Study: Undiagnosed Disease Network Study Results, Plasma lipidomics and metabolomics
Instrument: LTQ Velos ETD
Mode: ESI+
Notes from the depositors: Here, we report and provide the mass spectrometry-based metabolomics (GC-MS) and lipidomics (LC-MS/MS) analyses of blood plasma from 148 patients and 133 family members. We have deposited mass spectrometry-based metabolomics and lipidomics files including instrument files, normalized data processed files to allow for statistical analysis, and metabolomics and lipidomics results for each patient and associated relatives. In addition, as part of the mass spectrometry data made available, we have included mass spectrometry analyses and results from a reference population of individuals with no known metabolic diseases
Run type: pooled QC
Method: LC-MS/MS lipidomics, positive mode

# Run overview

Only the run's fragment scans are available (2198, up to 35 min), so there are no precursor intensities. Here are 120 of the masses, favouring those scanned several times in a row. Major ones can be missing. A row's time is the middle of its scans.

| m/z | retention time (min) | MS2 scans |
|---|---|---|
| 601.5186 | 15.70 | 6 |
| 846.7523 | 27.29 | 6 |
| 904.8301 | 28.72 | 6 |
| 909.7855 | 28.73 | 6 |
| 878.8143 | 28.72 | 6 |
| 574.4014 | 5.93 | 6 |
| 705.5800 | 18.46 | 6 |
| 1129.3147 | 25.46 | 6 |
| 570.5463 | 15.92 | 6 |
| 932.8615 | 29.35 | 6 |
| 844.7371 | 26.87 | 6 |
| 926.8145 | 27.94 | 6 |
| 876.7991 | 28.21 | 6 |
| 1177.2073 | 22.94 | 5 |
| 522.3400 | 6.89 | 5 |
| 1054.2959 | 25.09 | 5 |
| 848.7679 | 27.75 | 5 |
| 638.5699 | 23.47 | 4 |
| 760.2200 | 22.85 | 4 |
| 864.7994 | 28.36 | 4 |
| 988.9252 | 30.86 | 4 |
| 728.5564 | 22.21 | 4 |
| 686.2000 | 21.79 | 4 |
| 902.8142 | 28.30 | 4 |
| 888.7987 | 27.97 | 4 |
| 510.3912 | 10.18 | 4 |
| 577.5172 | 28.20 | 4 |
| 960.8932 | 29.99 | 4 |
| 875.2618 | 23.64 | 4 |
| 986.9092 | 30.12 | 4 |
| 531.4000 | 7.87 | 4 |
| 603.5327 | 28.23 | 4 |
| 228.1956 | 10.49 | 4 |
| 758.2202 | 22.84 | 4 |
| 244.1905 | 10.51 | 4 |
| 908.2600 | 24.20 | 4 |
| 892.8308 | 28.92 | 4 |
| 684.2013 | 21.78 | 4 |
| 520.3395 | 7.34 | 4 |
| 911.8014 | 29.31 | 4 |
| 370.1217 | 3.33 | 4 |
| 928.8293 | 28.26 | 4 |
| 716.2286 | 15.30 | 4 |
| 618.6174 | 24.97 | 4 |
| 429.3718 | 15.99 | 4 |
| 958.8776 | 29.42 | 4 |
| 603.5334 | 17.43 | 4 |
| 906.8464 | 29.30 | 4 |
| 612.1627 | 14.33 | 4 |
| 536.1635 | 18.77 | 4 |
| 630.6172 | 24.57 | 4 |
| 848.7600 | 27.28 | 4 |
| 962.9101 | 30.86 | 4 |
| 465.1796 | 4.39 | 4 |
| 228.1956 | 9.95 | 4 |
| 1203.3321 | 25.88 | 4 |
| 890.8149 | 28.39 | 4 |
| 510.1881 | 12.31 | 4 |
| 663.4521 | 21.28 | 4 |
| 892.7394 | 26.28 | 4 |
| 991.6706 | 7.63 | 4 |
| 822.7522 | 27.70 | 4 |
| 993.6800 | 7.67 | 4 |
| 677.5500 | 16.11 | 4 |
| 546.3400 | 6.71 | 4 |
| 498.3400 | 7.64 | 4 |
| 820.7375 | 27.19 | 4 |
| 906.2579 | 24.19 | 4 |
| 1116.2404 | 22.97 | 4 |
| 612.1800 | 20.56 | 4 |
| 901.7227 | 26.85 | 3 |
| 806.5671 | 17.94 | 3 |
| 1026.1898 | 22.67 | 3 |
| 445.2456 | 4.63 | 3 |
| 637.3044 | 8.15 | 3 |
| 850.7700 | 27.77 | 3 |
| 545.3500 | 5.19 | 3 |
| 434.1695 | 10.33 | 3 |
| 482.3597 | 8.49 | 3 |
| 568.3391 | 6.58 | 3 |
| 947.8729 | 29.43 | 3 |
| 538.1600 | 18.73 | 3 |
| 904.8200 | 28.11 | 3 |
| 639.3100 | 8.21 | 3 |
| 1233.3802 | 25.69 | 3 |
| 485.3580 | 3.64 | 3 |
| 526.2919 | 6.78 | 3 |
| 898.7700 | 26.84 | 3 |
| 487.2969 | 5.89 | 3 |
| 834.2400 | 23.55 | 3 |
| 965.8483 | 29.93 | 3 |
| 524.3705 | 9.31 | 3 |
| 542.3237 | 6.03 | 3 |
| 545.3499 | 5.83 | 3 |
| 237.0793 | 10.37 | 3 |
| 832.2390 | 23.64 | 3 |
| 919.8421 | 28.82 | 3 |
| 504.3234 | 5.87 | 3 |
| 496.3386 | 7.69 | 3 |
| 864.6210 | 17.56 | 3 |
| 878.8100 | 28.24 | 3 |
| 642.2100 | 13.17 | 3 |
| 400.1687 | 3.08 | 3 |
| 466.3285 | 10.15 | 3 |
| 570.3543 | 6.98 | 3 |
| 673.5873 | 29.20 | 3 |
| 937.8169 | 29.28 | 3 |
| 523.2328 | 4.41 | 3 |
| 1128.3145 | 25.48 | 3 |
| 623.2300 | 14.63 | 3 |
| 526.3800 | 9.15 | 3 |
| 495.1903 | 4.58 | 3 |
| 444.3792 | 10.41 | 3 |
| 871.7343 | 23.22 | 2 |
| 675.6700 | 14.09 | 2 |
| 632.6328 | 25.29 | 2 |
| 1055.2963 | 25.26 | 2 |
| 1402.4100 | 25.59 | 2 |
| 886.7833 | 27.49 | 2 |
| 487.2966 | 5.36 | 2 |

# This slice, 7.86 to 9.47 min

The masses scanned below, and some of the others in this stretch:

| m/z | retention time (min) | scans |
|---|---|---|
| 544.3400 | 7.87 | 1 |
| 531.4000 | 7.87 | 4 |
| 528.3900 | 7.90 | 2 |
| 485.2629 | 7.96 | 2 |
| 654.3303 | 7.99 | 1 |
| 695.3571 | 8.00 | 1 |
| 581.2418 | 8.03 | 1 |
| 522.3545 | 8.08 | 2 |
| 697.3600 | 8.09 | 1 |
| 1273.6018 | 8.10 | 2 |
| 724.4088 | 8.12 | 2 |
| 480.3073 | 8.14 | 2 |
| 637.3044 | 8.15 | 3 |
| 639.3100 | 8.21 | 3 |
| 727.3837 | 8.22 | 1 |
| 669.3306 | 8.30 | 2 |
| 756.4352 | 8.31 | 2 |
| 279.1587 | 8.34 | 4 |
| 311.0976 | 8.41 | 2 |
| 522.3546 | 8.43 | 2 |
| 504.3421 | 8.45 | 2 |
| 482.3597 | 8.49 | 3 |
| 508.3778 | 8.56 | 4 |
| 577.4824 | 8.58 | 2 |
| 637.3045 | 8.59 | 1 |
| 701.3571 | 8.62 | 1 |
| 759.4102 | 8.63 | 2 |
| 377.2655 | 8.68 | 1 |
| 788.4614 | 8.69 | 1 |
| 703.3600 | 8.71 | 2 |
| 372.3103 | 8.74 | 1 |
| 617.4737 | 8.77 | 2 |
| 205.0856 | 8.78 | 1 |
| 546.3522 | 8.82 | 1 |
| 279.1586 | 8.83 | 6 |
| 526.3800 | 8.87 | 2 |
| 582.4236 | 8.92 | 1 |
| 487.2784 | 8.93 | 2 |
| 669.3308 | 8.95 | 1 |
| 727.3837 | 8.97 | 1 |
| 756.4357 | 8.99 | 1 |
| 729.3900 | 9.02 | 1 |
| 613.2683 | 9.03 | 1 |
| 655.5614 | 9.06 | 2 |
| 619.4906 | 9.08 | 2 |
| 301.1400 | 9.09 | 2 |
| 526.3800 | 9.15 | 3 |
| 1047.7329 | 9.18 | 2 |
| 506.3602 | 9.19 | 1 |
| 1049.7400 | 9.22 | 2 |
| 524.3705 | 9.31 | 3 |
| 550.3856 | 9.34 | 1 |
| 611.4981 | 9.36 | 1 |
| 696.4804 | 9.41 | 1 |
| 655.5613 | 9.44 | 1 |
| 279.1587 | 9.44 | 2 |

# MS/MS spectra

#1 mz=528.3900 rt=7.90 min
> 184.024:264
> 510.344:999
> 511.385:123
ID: Ion formula probably C29H54NO7+. This scan alone may not settle the call. Much of the strong signal is not assigned to this ion.

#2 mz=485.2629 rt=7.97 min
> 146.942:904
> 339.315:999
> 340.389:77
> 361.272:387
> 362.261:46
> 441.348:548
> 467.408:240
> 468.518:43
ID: Ion formula C23H43NaO7P+; adduct and structure open. This scan alone may not settle the call.

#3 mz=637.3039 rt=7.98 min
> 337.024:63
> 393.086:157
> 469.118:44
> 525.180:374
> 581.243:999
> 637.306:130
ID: Ion formula probably C33H51O8P2+. This ion alone may not settle the call. (p = 0.71).
Peak assignments: 637.306 C33H51O8P2+ precursor; 581.243 C29H43O8P2+ loss of C4H8; 525.180 C25H35O8P2+; 469.118 C21H27O8P2+; 393.086 C15H23O8P2+; 337.024 C11H15O8P2+

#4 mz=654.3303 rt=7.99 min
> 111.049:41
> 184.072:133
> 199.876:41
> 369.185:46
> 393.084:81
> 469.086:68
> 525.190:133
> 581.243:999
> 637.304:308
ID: Ion formula probably C33H54NO8P2+. (p = 0.58).
Peak assignments: 637.304 C33H51O8P2+ loss of NH3; 581.243 C29H43O8P2+ loss of C4H11N; 184.072 C5H15NO4P+
Structure candidates for C33H50O8P2 [M+NH4]+, most likely first: 32% CC(C)(C)c1ccc(OP2(=O)OCC3(CO2)COP(=O)(Oc2ccc(C(C)(C)C)cc2C(C)(C)C)OC3)c(C(C)(C)C)c1; 68% other

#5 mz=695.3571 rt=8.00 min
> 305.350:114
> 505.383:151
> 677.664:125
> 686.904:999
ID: Ion formula probably C35H57N2O8P2+. This ion alone may not settle the call. Much of the strong signal is not assigned to this ion.

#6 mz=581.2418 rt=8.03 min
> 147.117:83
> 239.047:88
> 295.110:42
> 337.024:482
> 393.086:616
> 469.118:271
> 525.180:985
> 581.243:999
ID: Mass differences fit C4H8 to 525.180. Small ions: 147.117 C11H15+. Formula candidates: C29H43O8P2+, score 0.20. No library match.

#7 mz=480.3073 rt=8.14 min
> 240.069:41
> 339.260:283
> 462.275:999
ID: Ion formula probably C23H47NO7P+. This scan alone may not settle the call. (p = 0.70)

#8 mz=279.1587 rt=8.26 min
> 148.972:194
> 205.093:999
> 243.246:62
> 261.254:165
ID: Ion formula C16H23O4+; adduct and structure open. This scan alone may not settle the call. Much of the strong signal is not assigned to this ion.

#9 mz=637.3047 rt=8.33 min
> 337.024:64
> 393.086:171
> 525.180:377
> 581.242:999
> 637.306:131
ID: Mass differences fit C4H8 to 581.242. Formula candidates: C29H49O15+, score 0.87. Top candidate: [M+H]+ of C29H48O15. Under C29H49O15+: peaks explained: 581.242 C25H41O15+, 525.180 C21H33O15+, 393.086 C11H21O15+. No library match.

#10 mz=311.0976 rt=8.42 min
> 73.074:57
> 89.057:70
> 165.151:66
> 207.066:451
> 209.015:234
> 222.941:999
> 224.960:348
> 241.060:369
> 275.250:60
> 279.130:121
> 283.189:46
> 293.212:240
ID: Likely siloxane background ion. This scan alone may not settle the call. (p = 0.93)

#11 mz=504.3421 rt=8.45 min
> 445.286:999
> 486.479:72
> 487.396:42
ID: Ion formula C24H52NNaO6P+; adduct and structure open. This ion alone may not settle the call. Much of the strong signal is not assigned to this ion.

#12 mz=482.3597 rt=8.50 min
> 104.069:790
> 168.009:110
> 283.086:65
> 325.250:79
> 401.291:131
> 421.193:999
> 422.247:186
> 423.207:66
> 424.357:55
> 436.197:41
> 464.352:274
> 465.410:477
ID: Ion formula C24H53NO6P+; adduct and structure open. This scan alone may not settle the call.

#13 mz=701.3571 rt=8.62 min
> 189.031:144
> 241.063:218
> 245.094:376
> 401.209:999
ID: Ion formula probably C35H59O10P2+. (p = 0.75).
Peak assignments: 401.209 C20H34O6P+; 245.094 C11H18O4P+; 241.063 C11H14O4P+; 189.031 C7H10O4P+

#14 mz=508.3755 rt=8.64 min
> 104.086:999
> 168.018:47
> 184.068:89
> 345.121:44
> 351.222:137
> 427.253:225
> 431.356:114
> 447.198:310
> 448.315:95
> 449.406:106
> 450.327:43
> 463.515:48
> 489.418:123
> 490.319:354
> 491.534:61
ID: Ion formula probably C26H55NO6P+. Much of the strong signal is not assigned to this ion.

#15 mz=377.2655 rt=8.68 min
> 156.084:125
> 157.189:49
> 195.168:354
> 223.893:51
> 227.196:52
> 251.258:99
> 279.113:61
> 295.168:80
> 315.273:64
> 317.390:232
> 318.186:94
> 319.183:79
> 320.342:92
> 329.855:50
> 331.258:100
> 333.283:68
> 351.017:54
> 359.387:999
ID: Ion formula probably C21H38NaO4+. This ion alone may not settle the call.

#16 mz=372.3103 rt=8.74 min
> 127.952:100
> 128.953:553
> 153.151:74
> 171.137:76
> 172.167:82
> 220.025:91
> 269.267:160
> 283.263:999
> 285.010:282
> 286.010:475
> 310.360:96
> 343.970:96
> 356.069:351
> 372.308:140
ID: Ion formula probably C21H42NO4+. This scan alone may not settle the call.

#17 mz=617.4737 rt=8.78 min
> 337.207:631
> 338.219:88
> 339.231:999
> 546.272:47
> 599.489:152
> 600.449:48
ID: Ion formula probably C36H66NaO6+. This scan alone may not settle the call. (p = 0.79).
Peak assignments: 339.231 C23H31O2+

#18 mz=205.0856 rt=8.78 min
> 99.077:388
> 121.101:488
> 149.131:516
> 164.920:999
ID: Ion formula probably C12H13O3+. This scan alone may not settle the call.

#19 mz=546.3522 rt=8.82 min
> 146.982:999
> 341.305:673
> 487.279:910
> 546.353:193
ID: Likely the lipid LPC 18:0 (C26H54NO7P, [M+Na]+). (p = 0.74).
Peak assignments: 546.353 C26H54NNaO7P+ precursor; 487.279 C23H45NaO7P+ loss of C3H9N; 341.305 C21H41O3+; 146.982 C2H5NaO4P+

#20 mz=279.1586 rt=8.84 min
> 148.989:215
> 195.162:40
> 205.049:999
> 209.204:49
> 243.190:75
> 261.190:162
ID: Ion formula C16H23O4+; adduct and structure open. This scan alone may not settle the call. Much of the strong signal is not assigned to this ion.

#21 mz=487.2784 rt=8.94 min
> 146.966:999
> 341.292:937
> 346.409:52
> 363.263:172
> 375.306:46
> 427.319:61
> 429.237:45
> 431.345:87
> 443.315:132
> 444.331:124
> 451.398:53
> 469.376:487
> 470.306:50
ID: Ion formula probably C23H45NaO7P+. This scan alone may not settle the call.

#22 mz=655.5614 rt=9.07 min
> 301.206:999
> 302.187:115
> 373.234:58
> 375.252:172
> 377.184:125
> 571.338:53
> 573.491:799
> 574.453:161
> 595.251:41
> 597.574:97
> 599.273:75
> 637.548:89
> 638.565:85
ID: Ion formula probably C38H75N2O6+. This scan alone may not settle the call.

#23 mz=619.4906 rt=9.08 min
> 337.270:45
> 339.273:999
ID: Ion formula probably C36H68NaO6+. This scan alone may not settle the call. Much of the strong signal is not assigned to this ion.

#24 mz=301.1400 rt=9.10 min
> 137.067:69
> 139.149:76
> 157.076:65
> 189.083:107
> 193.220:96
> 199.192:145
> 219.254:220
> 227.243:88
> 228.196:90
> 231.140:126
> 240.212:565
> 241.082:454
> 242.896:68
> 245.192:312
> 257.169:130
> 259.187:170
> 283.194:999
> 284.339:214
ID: Ion formula probably C16H22NaO4+. This scan alone may not settle the call.

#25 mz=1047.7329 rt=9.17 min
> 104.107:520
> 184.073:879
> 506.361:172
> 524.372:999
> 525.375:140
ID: Ion formula C52H109N2O14P2+; adduct and structure open. (p = 0.99). Class: Glycerophospholipids.
Peak assignments: 184.073 C5H15NO4P+; 104.107 C5H14NO+

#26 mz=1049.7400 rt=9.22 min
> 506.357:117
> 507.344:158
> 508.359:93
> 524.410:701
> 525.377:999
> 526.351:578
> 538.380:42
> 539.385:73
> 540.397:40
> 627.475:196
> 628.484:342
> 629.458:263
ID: Ion formula C52H109N2O14P2+; adduct and structure open. What was isolated is the M+2 isotope of that ion.

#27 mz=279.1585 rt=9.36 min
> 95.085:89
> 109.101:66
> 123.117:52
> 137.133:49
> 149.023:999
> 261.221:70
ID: Tentatively Dibutyl phthalate, CCCCOC(=O)c1ccccc1C(=O)OCCCC or a related isomer (C16H22O4, [M+H]+). (p = 0.50). Class: Benzene and substituted derivatives.
Peak assignments: 149.023 C8H5O3+; 137.133 C10H17+; 123.117 C9H15+; 109.101 C8H13+; 95.085 C7H11+

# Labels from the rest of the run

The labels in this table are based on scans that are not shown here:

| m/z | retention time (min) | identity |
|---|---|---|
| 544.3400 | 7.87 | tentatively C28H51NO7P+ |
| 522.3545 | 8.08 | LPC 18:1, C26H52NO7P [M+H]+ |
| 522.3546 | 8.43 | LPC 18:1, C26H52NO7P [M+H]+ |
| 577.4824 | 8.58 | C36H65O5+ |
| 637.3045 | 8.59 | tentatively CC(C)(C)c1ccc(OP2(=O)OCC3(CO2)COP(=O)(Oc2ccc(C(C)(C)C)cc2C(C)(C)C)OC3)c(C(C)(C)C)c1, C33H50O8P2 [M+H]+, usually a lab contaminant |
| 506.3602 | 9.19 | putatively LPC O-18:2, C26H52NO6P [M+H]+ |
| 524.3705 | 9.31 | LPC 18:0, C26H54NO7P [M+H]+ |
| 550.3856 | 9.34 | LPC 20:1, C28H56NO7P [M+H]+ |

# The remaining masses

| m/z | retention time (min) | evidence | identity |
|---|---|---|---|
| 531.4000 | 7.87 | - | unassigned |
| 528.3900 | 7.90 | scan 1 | tentatively C29H54NO7+ (the spectrum may be mixed) |
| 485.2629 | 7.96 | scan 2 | probably C23H43NaO7P+ |
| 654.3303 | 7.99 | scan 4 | tentatively C33H54NO8P2+ |
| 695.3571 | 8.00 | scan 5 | tentatively C35H57N2O8P2+ (the spectrum may be mixed) |
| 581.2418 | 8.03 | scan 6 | unassigned |
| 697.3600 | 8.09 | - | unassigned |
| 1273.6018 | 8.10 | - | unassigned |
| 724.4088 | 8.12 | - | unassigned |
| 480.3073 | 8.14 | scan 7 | tentatively C23H47NO7P+ |
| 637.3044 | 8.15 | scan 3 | tentatively C33H51O8P2+ |
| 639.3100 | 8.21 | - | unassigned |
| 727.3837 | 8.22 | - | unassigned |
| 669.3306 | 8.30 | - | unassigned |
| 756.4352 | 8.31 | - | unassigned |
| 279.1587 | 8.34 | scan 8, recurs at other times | probably C16H23O4+ (the spectrum may be mixed) (perhaps background, or a peak's tail) |
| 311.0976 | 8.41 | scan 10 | probably a siloxane background ion |
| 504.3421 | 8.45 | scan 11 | probably C24H52NNaO6P+ (the spectrum may be mixed) |
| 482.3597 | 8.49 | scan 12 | probably C24H53NO6P+ |
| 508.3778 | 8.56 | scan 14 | tentatively C26H55NO6P+ (the spectrum may be mixed) |
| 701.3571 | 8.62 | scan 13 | tentatively C35H59O10P2+ |
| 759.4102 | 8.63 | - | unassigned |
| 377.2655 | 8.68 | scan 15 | tentatively C21H38NaO4+ |
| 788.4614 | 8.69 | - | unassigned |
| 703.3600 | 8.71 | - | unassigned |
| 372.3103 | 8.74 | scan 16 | tentatively C21H42NO4+ |
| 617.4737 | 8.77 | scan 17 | tentatively C36H66NaO6+ |
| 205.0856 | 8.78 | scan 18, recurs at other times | tentatively C12H13O3+ (perhaps background, or a peak's tail) |
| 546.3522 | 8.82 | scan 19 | likely LPC 18:0, C26H54NO7P [M+Na]+ |
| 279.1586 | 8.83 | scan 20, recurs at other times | probably C16H23O4+ (the spectrum may be mixed) (perhaps background, or a peak's tail) |
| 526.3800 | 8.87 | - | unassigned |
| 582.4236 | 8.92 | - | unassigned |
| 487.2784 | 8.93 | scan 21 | tentatively C23H45NaO7P+ |
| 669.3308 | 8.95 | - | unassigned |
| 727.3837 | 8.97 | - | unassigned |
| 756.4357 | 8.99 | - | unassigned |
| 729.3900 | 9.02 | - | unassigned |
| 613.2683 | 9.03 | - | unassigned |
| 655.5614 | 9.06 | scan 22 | tentatively C38H75N2O6+ |
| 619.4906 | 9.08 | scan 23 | tentatively C36H68NaO6+ (the spectrum may be mixed) |
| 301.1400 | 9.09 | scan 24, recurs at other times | tentatively C16H22NaO4+ (perhaps background, or a peak's tail) |
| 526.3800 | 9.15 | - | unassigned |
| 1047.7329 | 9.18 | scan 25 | C52H109N2O14P2+ |
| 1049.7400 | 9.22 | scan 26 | perhaps an isotope peak of C52H109N2O14P2+ |
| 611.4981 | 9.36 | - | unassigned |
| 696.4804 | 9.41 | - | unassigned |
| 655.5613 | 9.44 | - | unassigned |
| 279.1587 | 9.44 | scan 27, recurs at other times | tentatively Dibutyl phthalate or an isomer, C16H22O4 [M+H]+, usually a lab contaminant (perhaps background, or a peak's tail) |